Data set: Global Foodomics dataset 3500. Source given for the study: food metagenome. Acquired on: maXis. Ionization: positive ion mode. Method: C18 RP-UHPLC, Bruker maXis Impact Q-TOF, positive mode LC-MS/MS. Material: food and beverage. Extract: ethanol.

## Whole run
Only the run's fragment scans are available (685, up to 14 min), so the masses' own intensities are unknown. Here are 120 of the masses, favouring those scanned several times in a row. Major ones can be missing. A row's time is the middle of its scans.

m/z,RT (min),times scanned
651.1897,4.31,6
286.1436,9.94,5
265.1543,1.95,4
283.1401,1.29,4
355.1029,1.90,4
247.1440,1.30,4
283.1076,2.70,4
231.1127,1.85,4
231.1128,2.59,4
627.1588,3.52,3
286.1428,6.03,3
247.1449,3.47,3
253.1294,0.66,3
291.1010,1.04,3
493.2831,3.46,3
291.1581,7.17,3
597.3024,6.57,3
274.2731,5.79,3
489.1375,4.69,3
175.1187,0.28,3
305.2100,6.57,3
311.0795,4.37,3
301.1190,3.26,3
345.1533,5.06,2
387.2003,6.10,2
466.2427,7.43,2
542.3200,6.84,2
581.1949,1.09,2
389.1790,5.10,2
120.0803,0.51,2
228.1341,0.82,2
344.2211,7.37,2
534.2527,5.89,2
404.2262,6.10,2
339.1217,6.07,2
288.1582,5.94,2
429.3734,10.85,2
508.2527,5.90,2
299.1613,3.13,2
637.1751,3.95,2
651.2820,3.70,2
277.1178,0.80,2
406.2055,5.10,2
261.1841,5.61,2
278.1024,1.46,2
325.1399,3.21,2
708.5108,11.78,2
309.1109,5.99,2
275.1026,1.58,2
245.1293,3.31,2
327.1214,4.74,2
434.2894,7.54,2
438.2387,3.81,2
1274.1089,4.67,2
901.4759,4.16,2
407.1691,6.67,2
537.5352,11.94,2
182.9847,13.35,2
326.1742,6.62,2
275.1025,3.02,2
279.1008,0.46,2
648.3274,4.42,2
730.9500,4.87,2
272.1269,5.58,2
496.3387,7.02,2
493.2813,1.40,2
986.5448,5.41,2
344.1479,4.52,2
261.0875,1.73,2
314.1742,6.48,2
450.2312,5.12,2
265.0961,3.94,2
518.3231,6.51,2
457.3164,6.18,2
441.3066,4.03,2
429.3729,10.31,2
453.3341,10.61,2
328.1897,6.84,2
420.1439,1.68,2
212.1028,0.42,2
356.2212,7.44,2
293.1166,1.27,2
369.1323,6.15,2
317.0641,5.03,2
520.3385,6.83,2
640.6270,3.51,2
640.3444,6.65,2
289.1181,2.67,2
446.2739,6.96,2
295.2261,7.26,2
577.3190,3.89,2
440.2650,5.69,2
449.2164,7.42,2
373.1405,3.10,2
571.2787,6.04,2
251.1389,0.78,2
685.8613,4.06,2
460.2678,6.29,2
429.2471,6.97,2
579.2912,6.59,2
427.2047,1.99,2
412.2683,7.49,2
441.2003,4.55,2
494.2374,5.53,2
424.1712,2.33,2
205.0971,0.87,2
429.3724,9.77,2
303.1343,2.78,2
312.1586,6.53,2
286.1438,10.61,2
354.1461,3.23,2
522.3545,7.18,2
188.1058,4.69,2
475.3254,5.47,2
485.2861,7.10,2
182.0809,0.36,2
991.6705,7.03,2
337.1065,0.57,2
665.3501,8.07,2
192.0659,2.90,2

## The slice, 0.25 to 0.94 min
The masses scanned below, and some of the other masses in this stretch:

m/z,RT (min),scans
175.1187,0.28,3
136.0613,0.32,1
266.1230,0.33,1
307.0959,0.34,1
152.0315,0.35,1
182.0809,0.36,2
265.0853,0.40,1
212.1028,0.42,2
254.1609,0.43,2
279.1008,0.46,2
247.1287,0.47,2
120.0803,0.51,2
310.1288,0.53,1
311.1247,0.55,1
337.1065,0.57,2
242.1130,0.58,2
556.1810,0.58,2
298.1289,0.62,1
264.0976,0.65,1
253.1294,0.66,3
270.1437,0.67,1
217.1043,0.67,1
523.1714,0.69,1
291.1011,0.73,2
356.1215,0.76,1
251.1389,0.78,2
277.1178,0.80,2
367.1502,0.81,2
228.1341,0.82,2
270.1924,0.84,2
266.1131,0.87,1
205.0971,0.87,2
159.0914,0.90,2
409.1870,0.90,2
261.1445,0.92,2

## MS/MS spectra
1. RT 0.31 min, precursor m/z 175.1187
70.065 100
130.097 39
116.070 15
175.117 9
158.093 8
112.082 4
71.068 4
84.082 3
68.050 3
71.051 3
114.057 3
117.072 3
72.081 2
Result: Likely Arginine, NC(N)=NCCCC(N)C(=O)O (C6H14N4O2, [M+H]+). Confidence 0.85. Class: Carboxylic acids and derivatives.
Assigned peaks: 70.065 = C4H8N+; 116.070 = C5H10NO2+ (piece *CCCC(N)C(=O)O); 130.097 = C5H12N3O+ loss of CH3NO; 158.093 = C6H12N3O2+ loss of NH3; 175.117 = C6H15N4O2+ (precursor)
Possible structures for C6H14N4O2 [M+H]+ (probability): Arginine, NC(N)=NCCCC(N)C(=O)O 0.85; other 0.15

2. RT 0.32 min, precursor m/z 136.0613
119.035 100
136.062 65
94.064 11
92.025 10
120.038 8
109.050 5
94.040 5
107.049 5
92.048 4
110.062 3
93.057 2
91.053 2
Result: The ion is C5H6N5+. Confidence 1.00. Class: Imidazopyrimidines.
Assigned peaks: 92.025 = C4H2N3+ loss of CH4N2; 94.040 = C4H4N3+ loss of CH2N2; 109.050 = C4H5N4+ loss of HCN; 119.035 = C5H3N4+ loss of NH3; 136.062 = C5H6N5+ (precursor)

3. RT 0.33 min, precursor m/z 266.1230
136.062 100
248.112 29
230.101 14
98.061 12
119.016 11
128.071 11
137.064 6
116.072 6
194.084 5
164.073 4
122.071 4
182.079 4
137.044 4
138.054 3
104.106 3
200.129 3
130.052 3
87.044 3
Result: C10H20NO7+; most likely C10H19NO7 as [M+H]+. No structure assigned.

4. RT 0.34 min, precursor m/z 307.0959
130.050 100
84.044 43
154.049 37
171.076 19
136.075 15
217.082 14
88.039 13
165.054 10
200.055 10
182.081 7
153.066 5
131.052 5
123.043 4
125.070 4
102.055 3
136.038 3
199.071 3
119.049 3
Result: The ion is C11H19N2O6S+. Confidence 0.99. Class: Carboxylic acids and derivatives.
Assigned peaks: 84.044 = C4H6NO+; 88.039 = C3H6NO2+; 123.043 = C7H7O2+; 125.070 = C6H9N2O+; 130.050 = C5H8NO3+; 136.075 = C8H10NO+; 153.066 = C7H9N2O2+; 154.049 = C7H8NO3+; 165.054 = C9H9O3+; 171.076 = C7H11N2O3+; 182.081 = C9H12NO3+; 200.055 = C8H10NO5+; 217.082 = C8H13N2O5+ loss of C3H6OS
Possible structures for C11H18N2O6S [M+H]+ (probability): Glutamyl-S-(C3H5)-Cysteine sulfoxide, CC=C[S+]([O-])CC(NC(=O)CCC(N)C(=O)O)C(=O)O 0.26; other 0.74

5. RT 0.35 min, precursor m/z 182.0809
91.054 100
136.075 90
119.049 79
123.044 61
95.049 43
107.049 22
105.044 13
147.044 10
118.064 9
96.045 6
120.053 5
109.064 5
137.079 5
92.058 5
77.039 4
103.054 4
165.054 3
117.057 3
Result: Neutral formula C9H11NO3 ([M+H]+); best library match Tyrosine, SMILES C(=O)(O)C(N)Cc1ccc(O)cc1.
Assigned peaks: 77.039 = C6H5+ phenyl; 91.054 = C7H7+ benzyl/tropylium; 95.049 = C6H7O+ (piece *c1ccc(O)cc1); 103.054 = C8H7+ loss of CH5NO3; 107.049 = C7H7O+ hydroxybenzyl; 109.064 = C7H9O+ (piece *Cc1ccc(O)cc1); 118.064 = C8H8N+ loss of CH2O2 + H2O; 119.049 = C8H7O+ loss of CH5NO2; 123.044 = C7H7O2+ loss of C2H5NO; 136.075 = C8H10NO+ tyrosine immonium; 147.044 = C9H7O2+ loss of H2O + NH3; 165.054 = C9H9O3+ loss of NH3

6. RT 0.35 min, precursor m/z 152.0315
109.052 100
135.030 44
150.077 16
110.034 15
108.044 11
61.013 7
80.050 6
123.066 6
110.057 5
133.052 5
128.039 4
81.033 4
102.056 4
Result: The ion is C5H7NNaO3+. Another ion of the same compound would help confirm this. Some main peaks are unassigned, so the spectrum may be mixed.

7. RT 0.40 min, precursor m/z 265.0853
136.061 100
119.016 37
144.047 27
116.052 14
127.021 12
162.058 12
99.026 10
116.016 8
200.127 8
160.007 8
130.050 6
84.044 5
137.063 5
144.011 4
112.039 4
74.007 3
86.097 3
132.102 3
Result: [M+H]+ of C9H16N2O5S; a weak lead is CC(CSCC(N)C(=O)NCC(=O)O)C(=O)O or something close to it. Confidence 0.62. Class: Carboxylic acids and derivatives.
Assigned peaks: 84.044 = C4H6NO+; 99.026 = C5H7S+; 116.016 = C4H6NOS+; 116.052 = C5H10NS+; 119.016 = C4H7O2S+; 127.021 = C6H7OS+; 130.050 = C5H8NO3+; 136.061 = C4H10NO4+; 144.047 = C6H10NOS+; 160.007 = C5H6NO3S+; 162.058 = C6H12NO2S+

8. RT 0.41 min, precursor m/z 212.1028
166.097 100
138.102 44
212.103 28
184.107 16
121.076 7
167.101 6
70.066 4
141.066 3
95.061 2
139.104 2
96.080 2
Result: C9H14N3O3+; most likely C9H13N3O3 as [M+H]+. No structure assigned. Confidence 0.94.
Assigned peaks: 70.066 = C4H8N+; 121.076 = C7H9N2+ loss of C2H5NO3; 138.102 = C7H12N3+ loss of C2H2O3; 166.097 = C8H12N3O+ loss of CH2O2; 184.107 = C8H14N3O2+ loss of CO; 212.103 = C9H14N3O3+ (precursor)

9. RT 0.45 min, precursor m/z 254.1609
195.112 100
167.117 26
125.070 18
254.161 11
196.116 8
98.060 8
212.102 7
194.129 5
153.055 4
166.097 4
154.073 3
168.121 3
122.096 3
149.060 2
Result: [M+H]+ of C11H19N5O2; a weak lead is Verpacamide A, NC(N)=NCCCC1NC(=O)C2CCCN2C1=O or something close to it. Confidence 0.68.
Assigned peaks: 98.060 = C5H8NO+; 125.070 = C6H9N2O+; 166.097 = C8H12N3O+ loss of C3H8N2O; 167.117 = C9H15N2O+ loss of C2H5N3O; 194.129 = C10H16N3O+ loss of CH4N2O; 195.112 = C10H15N2O2+ loss of CH5N3; 254.161 = C11H20N5O2+ (precursor)

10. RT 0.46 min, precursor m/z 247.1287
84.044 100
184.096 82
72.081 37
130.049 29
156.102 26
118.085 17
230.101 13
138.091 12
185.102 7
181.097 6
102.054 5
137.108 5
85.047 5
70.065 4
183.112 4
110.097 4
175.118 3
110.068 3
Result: [M+H]+ of C10H18N2O5; best candidate, uncertain: gamma-glutamylvaline, CC(C)C(NC(=O)CCC(N)C(=O)O)C(=O)O. Confidence 0.55. Class: Carboxylic acids and derivatives.
Assigned peaks: 70.065 = C4H8N+; 72.081 = C4H10N+; 84.044 = C4H6NO+; 102.054 = C4H8NO2+; 118.085 = C5H12NO2+; 130.049 = C5H8NO3+; 137.108 = C8H13N2+; 138.091 = C8H12NO+; 156.102 = C8H14NO2+ loss of C2H5NO3; 181.097 = C9H13N2O2+; 184.096 = C9H14NO3+ loss of CH5NO2; 230.101 = C10H16NO5+ loss of NH3
Possible structures for C10H18N2O5 [M+H]+ (probability): gamma-glutamylvaline, CC(C)C(NC(=O)CCC(N)C(=O)O)C(=O)O 0.55; 2-amino-5-[[(1S)-1-carboxybutyl]amino]-5-oxopentanoic acid, CCCC(NC(=O)CCC(N)C(=O)O)C(=O)O 0.04; H-glu-val-oh, CC(C)C(NC(=O)C(N)CCC(=O)O)C(=O)O 0.03; other 0.38

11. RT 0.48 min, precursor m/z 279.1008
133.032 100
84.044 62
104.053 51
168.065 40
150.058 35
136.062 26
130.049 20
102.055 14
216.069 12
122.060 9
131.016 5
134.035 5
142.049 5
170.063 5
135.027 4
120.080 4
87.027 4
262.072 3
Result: C10H18N2O5S, [M+H]+: gamma-Glutamylmethionine or an isomer (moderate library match). CSCCC(NC(=O)CCC(N)C(=O)O)C(=O)O.
Assigned peaks: 84.044 = C4H6NO+; 87.027 = C4H7S+; 102.055 = C4H8NO2+; 104.053 = C4H10NS+; 122.060 = C7H8NO+; 130.049 = C5H8NO3+; 131.016 = C5H7O2S+; 133.032 = C5H9O2S+; 150.058 = C5H12NO2S+; 168.065 = C8H10NO3+; 170.063 = C8H12NOS+; 216.069 = C9H14NO3S+ loss of CH5NO2; 262.072 = C10H16NO5S+ loss of NH3

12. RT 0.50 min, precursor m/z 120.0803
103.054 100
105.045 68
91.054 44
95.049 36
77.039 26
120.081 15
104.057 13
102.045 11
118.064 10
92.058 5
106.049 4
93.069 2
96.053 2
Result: The ion is C8H10N+. Possibly formed in the source. Confidence 1.00.
Assigned peaks: 77.039 = C6H5+ loss of C2H5N; 91.054 = C7H7+ loss of CH3N; 103.054 = C8H7+ loss of NH3; 120.081 = C8H10N+ (precursor)

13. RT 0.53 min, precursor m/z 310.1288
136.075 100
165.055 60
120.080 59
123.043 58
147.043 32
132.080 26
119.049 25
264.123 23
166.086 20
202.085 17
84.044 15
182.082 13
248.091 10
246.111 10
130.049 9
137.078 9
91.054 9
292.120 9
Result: The ion is C15H20NO6+. Confidence 0.99.
Assigned peaks: 84.044 = C4H6NO+; 91.054 = C7H7+; 119.049 = C8H7O+; 120.080 = C8H10N+; 123.043 = C7H7O2+; 130.049 = C5H8NO3+; 132.080 = C9H10N+; 136.075 = C8H10NO+; 147.043 = C9H7O2+; 165.055 = C9H9O3+; 166.086 = C9H12NO2+; 182.082 = C9H12NO3+; 202.085 = C12H12NO2+; 246.111 = C14H16NO3+ loss of CH2O2 + H2O; 248.091 = C13H14NO4+ loss of C2H6O2; 264.123 = C14H18NO4+ loss of CH2O2; 292.120 = C15H18NO5+ loss of H2O

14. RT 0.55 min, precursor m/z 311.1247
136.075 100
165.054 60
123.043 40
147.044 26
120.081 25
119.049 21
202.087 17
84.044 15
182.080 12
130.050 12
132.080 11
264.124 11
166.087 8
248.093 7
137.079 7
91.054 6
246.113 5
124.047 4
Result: Formula C14H18N2O6, ion [M+H]+. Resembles Glutamyltyrosine (NC(CCC(=O)NC(Cc1ccc(O)cc1)C(=O)O)C(=O)O) but not peak for peak; possibly an isomer.
Assigned peaks: 84.044 = C4H6NO+; 91.054 = C7H7+; 119.049 = C8H7O+; 123.043 = C7H7O2+; 130.050 = C5H8NO3+; 136.075 = C8H10NO+; 147.044 = C9H7O2+; 165.054 = C9H9O3+; 182.080 = C9H12NO3+; 202.087 = C12H12NO2+; 248.093 = C13H14NO4+ loss of CH5NO2

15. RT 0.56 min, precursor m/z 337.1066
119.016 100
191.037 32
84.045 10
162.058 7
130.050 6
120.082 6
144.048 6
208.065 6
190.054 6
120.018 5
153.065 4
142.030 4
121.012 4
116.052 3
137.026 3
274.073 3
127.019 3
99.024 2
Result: Likely Glutamyl-S-(C4H7O2)-Cysteine, CC(CSCC(NC(=O)CCC(N)C(=O)O)C(=O)O)C(=O)O or a close isomer (C12H20N2O7S, [M+H]+). Confidence 0.88.
Assigned peaks: 84.045 = C4H6NO+; 119.016 = C4H7O2S+; 120.082 = C8H10N+; 130.050 = C5H8NO3+; 142.030 = C6H8NOS+; 144.048 = C6H10NOS+; 153.065 = C7H9N2O2+; 162.058 = C6H12NO2S+; 190.054 = C7H12NO3S+; 191.037 = C7H11O4S+; 208.065 = C7H14NO4S+
Possible structures for C12H20N2O7S [M+H]+ (probability): Glutamyl-S-(C4H7O2)-Cysteine, CC(CSCC(NC(=O)CCC(N)C(=O)O)C(=O)O)C(=O)O 0.28; other 0.72

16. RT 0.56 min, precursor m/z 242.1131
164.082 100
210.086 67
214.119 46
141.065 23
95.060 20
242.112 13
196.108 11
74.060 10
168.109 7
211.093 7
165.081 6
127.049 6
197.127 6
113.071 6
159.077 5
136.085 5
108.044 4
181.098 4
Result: C10H16N3O4+; most likely C10H15N3O4 as [M+H]+. No structure assigned. Confidence 0.82.
Assigned peaks: 74.060 = C3H8NO+; 95.060 = C5H7N2+; 108.044 = C6H6NO+; 113.071 = C5H9N2O+; 127.049 = C5H7N2O2+; 136.085 = C7H10N3+; 141.065 = C6H9N2O2+; 159.077 = C6H11N2O3+ loss of C4H5NO; 164.082 = C8H10N3O+ loss of C2H6O3; 196.108 = C9H14N3O2+ loss of CH2O2; 210.086 = C9H12N3O3+ loss of CH4O; 214.119 = C9H16N3O3+ loss of CO; 242.112 = C10H16N3O4+ (precursor)
Possible structures for C10H15N3O4 [M+H]+ (probability): COCC(NC(=O)C1CCCN1C#N)C(=O)O (in silico) 0.08; 2-imino-3-methylene-5-(carboxy-threoninyl)pyrrolidine, C=C1CC(C(=O)NC(C(=O)O)C(C)O)NC1=N 0.04; other 0.88

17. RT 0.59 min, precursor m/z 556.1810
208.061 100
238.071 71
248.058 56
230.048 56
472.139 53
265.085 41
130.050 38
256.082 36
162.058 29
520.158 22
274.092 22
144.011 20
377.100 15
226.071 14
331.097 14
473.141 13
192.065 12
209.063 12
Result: C20H34N3O13S+; most likely C20H33N3O13S as [M+H]+. No structure assigned. Confidence 0.95.
Assigned peaks: 130.050 = C5H8NO3+; 144.011 = C5H6NO2S+; 162.058 = C6H12NO2S+; 192.065 = C10H10NO3+; 208.061 = C10H10NO4+; 238.071 = C11H12NO5+; 520.158 = C20H30N3O11S+ loss of 2 H2O

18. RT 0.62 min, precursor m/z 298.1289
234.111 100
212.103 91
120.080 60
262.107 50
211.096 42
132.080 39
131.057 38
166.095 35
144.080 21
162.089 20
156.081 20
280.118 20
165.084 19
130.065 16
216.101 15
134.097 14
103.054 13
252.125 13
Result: C14H20NO6+; most likely C14H19NO6 as [M+H]+. No structure assigned. Confidence 0.92.
Assigned peaks: 103.054 = C8H7+; 120.080 = C8H10N+; 130.065 = C9H8N+; 132.080 = C9H10N+; 134.097 = C9H12N+; 144.080 = C10H10N+; 156.081 = C11H10N+; 162.089 = C10H12NO+; 211.096 = C11H15O4+ loss of C3H5NO2; 216.101 = C13H14NO2+; 234.111 = C13H16NO3+ loss of CH2O2 + H2O; 262.107 = C14H16NO4+ loss of 2 H2O; 280.118 = C14H18NO5+ loss of H2O
Possible structures for C14H19NO6 [M+H]+ (probability): O=C(O)C(Cc1ccccc1)NCC1(O)OCC(O)C1O 0.28; O=CC(NC(Cc1ccccc1)C(=O)O)C(O)C(O)CO (in silico) 0.05; O=C(O)C(Cc1ccccc1)N=CC(O)C(O)C(O)CO (in silico) 0.03; other 0.64

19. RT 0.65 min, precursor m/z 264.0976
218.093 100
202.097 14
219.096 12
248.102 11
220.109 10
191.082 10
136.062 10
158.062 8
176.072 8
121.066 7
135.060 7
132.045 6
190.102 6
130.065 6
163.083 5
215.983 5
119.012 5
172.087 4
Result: C12H14N3O4+; most likely C12H13N3O4 as [M+H]+. No structure assigned. Confidence 0.89.
Assigned peaks: 130.065 = C9H8N+; 132.045 = C8H6NO+; 172.087 = C10H10N3+ loss of C2H4O4; 191.082 = C10H11N2O2+ loss of C2H3NO2; 202.097 = C11H12N3O+ loss of CH2O3; 218.093 = C11H12N3O2+ loss of CH2O2; 220.109 = C11H14N3O2+ loss of CO2

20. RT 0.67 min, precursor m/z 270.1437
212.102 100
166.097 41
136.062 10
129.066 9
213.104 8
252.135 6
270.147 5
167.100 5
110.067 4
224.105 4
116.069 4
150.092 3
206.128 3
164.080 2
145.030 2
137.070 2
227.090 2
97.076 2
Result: Ranked ion formulas (unconfirmed): C12H20N3O4+, score 0.85. If right, neutral C12H19N3O4, [M+H]+. If C12H20N3O4+: fragments: 252.135 C12H18N3O3+, 212.102 C9H14N3O3+, 166.097 C8H12N3O+, 129.066 C5H9N2O2+. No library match.

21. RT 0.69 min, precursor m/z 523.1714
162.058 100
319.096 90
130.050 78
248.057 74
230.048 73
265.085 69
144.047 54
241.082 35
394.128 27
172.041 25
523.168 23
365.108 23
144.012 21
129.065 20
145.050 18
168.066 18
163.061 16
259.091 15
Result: Mass differences fit C5H7NO3 to 394.128. No formula scored well. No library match.

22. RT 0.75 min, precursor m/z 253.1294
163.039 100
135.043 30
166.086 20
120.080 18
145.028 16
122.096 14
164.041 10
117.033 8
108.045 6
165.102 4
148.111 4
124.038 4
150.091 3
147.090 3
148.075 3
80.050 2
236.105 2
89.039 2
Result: C11H17N4O3+; most likely C11H16N4O3 as [M+H]+. No structure assigned. This scan alone may not settle the call. Confidence 0.75.
Assigned peaks: 108.045 = C6H6NO+; 117.033 = C8H5O+; 120.080 = C8H10N+; 122.096 = C8H12N+; 135.043 = C8H7O2+; 145.028 = C9H5O2+; 163.039 = C9H7O3+ loss of C2H10N4; 166.086 = C9H12NO2+ loss of C2H5N3O

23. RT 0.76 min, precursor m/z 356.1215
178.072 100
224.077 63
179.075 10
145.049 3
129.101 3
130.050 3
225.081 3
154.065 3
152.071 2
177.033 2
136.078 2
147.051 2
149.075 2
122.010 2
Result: C13H18N5O7+; most likely C13H17N5O7 as [M+H]+. No structure assigned. Confidence 0.97.
Assigned peaks: 224.077 = C8H10N5O3+
Possible structures for C13H17N5O7 [M+H]+ (probability): CC(Nc1nc(O)c2ncn(C3OC(CO)C(O)C3O)c2n1)C(=O)O 0.41; CC(C(=O)O)C12N=CN(C3OC(CO)C(O)C3O)C1=NC(=N)NC2=O 0.04; other 0.55

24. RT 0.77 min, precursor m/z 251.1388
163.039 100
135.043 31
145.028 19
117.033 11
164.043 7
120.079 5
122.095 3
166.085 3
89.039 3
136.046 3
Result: Likely Caffeoyl putrescin, NCCCCNC(=O)C=Cc1ccc(O)c(O)c1 (C13H18N2O3, [M+H]+). Confidence 0.88. Class: Cinnamic acids and derivatives.
Assigned peaks: 117.033 = C8H5O+; 135.043 = C8H7O2+ (piece *C=Cc1ccc(O)c(O)c1); 163.039 = C9H7O3+ caffeoyl acylium
Possible structures for C13H18N2O3 [M+H]+ (probability): Caffeoyl putrescin, NCCCCNC(=O)C=Cc1ccc(O)c(O)c1 0.88; other 0.12

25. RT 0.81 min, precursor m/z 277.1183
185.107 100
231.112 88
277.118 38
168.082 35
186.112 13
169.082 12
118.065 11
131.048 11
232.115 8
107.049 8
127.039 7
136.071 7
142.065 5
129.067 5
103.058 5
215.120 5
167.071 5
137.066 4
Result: C14H17N2O4+; most likely C14H16N2O4 as [M+H]+. No structure assigned. Confidence 0.96.
Assigned peaks: 107.049 = C7H7O+; 118.065 = C8H8N+; 127.039 = C6H7O3+; 131.048 = C9H7O+; 142.065 = C10H8N+; 185.107 = C12H13N2+ loss of C2H4O4; 231.112 = C13H15N2O2+ loss of CH2O2; 277.118 = C14H17N2O4+ (precursor)
Possible structures for C14H16N2O4 [M+H]+ (probability): N#CCCC(NC(Cc1ccccc1)C(=O)O)C(=O)O (in silico) 0.16; other 0.84

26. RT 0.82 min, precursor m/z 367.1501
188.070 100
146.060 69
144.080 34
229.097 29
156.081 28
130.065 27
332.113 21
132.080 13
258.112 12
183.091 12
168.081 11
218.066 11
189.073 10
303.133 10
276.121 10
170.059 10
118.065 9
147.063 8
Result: [M+H]+, C17H22N2O7, NC(Cc1cn(C2OC(CO)C(O)C(O)C2O)c2ccccc12)C(=O)O, 1-beta-D-Glucopyranosyl-L-tryptophan [level 2] Stereochemistry is not determined.
Assigned peaks: 118.065 = C8H8N+; 130.065 = C9H8N+ indolylmethyl (quinolinium); 132.080 = C9H10N+; 144.080 = C10H10N+; 146.060 = C9H8NO+; 156.081 = C11H10N+; 168.081 = C12H10N+; 170.059 = C11H8NO+; 183.091 = C12H11N2+; 188.070 = C11H10NO2+; 218.066 = C8H12NO6+; 229.097 = C13H13N2O2+; 258.112 = C15H16NO3+; 276.121 = C15H18NO4+ loss of C2H5NO3; 303.133 = C16H19N2O4+ loss of CH2O2 + H2O; 332.113 = C17H18NO6+ loss of H2O + NH3

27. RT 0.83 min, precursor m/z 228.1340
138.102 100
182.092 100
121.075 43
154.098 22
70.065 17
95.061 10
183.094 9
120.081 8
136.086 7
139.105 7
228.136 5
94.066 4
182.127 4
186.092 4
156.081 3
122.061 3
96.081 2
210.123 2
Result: Tentative composition C10H18N3O3+. Confidence 0.88.
Assigned peaks: 70.065 = C4H8N+; 94.066 = C6H8N+; 95.061 = C5H7N2+; 120.081 = C8H10N+; 121.075 = C7H9N2+; 136.086 = C7H10N3+ loss of C3H8O3; 138.102 = C7H12N3+ loss of C3H6O3; 154.098 = C7H12N3O+ loss of C3H6O2; 182.092 = C8H12N3O2+ loss of C2H6O; 228.136 = C10H18N3O3+ (precursor)

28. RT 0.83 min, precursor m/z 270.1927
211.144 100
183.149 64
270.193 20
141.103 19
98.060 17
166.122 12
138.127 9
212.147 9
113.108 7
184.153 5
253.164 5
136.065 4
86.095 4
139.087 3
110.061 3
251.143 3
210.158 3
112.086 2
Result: C12H24N5O2+; most likely C12H23N5O2 as [M+H]+. No structure assigned. Confidence 0.97.
Assigned peaks: 98.060 = C5H8NO+; 113.108 = C6H13N2+; 138.127 = C9H16N+; 166.122 = C10H16NO+; 183.149 = C10H19N2O+ loss of C2H5N3O; 211.144 = C11H19N2O2+ loss of CH5N3; 253.164 = C12H21N4O2+ loss of NH3; 270.193 = C12H24N5O2+ (precursor)
Possible structures for C12H23N5O2 [M+H]+ (probability): cyclo(L-Leu-Arg), CC(C)CC1NC(=O)C(CCCNC(=N)N)NC1=O 0.44; CCC(C)C1NC(=O)C(CCCNC(=N)N)NC1=O (in silico) 0.07; other 0.49

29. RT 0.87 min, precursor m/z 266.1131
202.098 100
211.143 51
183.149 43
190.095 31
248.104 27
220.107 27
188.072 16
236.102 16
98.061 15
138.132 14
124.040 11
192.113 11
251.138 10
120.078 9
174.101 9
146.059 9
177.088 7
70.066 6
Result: Tentative composition C12H16N3O4+. Confidence 0.60.
Assigned peaks: 70.066 = C4H8N+; 98.061 = C5H8NO+; 146.059 = C9H8NO+; 174.101 = C10H12N3+ loss of C2H4O4; 177.088 = C6H13N2O4+ loss of C6H3N; 190.095 = C10H12N3O+ loss of C2H4O3; 192.113 = C10H14N3O+ loss of C2H2O3; 202.098 = C11H12N3O+ loss of CH2O2 + H2O; 220.107 = C11H14N3O2+ loss of CH2O2; 236.102 = C11H14N3O3+ loss of CH2O; 248.104 = C12H14N3O3+ loss of H2O

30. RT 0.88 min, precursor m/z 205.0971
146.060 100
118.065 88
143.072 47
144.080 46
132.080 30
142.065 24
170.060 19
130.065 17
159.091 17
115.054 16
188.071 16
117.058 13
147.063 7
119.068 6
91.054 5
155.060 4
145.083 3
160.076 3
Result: [M+H]+ of Tryptophan (C11H12N2O2); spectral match. NC(Cc1c[nH]c2ccccc12)C(=O)O.
Assigned peaks: 91.054 = C7H7+; 115.054 = C9H7+ loss of C2H6N2O2; 118.065 = C8H8N+ (piece *c1c[nH]c2ccccc12); 130.065 = C9H8N+ indolylmethyl (quinolinium); 132.080 = C9H10N+ (piece *Cc1c[nH]c2ccccc12); 142.065 = C10H8N+ loss of CH5NO2; 144.080 = C10H10N+ loss of CH3NO2; 146.060 = C9H8NO+ loss of C2H5NO; 159.091 = C10H11N2+ tryptophan immonium; 170.060 = C11H8NO+ loss of H2O + NH3; 188.071 = C11H10NO2+ loss of NH3

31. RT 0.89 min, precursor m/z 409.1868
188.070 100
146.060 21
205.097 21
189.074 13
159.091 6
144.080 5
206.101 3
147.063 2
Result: Appears at about the same time as scan 30, and the two masses fit one molecule, C11H12N2O2, as [M+H]+ there and [2M+H]+ here. So this ion is probably C22H25N4O4+.
Assigned peaks: 144.080 = C10H10N+; 146.060 = C9H8NO+; 159.091 = C10H11N2+; 188.070 = C11H10NO2+; 205.097 = C11H13N2O2+

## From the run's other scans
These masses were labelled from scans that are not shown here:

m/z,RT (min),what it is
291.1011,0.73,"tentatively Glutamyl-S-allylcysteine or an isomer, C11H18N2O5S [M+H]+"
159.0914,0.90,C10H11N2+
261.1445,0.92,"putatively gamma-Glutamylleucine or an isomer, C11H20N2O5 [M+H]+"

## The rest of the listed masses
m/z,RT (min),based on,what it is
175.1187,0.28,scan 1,"likely Arginine, C6H14N4O2 [M+H]+"
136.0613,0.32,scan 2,C5H6N5+
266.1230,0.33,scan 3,probably C10H19NO7 [M+H]+
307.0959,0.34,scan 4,C11H19N2O6S+
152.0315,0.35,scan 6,probably C5H7NNaO3+ (the spectrum may be mixed)
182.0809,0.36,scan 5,"putatively Tyrosine, C9H11NO3 [M+H]+"
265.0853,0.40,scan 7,"tentatively CC(CSCC(N)C(=O)NCC(=O)O)C(=O)O or an isomer, C9H16N2O5S [M+H]+"
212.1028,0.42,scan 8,probably C9H13N3O3 [M+H]+
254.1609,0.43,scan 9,"tentatively Verpacamide A or an isomer, C11H19N5O2 [M+H]+"
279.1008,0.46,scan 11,"tentatively gamma-Glutamylmethionine or an isomer, C10H18N2O5S [M+H]+"
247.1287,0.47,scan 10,"tentatively gamma-glutamylvaline, C10H18N2O5 [M+H]+"
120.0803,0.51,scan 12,C8H10N+
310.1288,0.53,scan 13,C15H20NO6+
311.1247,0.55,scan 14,"tentatively Glutamyltyrosine or an isomer, C14H18N2O6 [M+H]+"
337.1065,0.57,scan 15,"likely Glutamyl-S-(C4H7O2)-Cysteine or an isomer, C12H20N2O7S [M+H]+"
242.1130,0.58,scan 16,probably C10H15N3O4 [M+H]+
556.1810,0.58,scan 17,probably C20H33N3O13S [M+H]+
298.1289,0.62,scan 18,probably C14H19NO6 [M+H]+
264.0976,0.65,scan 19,probably C12H13N3O4 [M+H]+
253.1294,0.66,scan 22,probably C11H16N4O3 [M+H]+
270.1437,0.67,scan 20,unknown
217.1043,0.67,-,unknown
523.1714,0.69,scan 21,unknown
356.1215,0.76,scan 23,probably C13H17N5O7 [M+H]+
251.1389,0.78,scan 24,"likely Caffeoyl putrescin, C13H18N2O3 [M+H]+"
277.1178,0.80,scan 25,probably C14H16N2O4 [M+H]+
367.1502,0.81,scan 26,"putatively 1-beta-D-Glucopyranosyl-L-tryptophan, C17H22N2O7 [M+H]+"
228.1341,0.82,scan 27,tentatively C10H18N3O3+
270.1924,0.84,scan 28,probably C12H23N5O2 [M+H]+
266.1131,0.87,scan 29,tentatively C12H16N3O4+
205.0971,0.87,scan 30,"putatively Tryptophan, C11H12N2O2 [M+H]+"
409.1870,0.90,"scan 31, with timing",probably [2M+H]+ of the molecule that gives 205.0971 (putatively Tryptophan)

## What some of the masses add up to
- At 0.87 min, 2 masses probably come from one molecule, putatively Tryptophan (C11H12N2O2): 205.0971 [M+H]+ and 409.1870 [2M+H]+.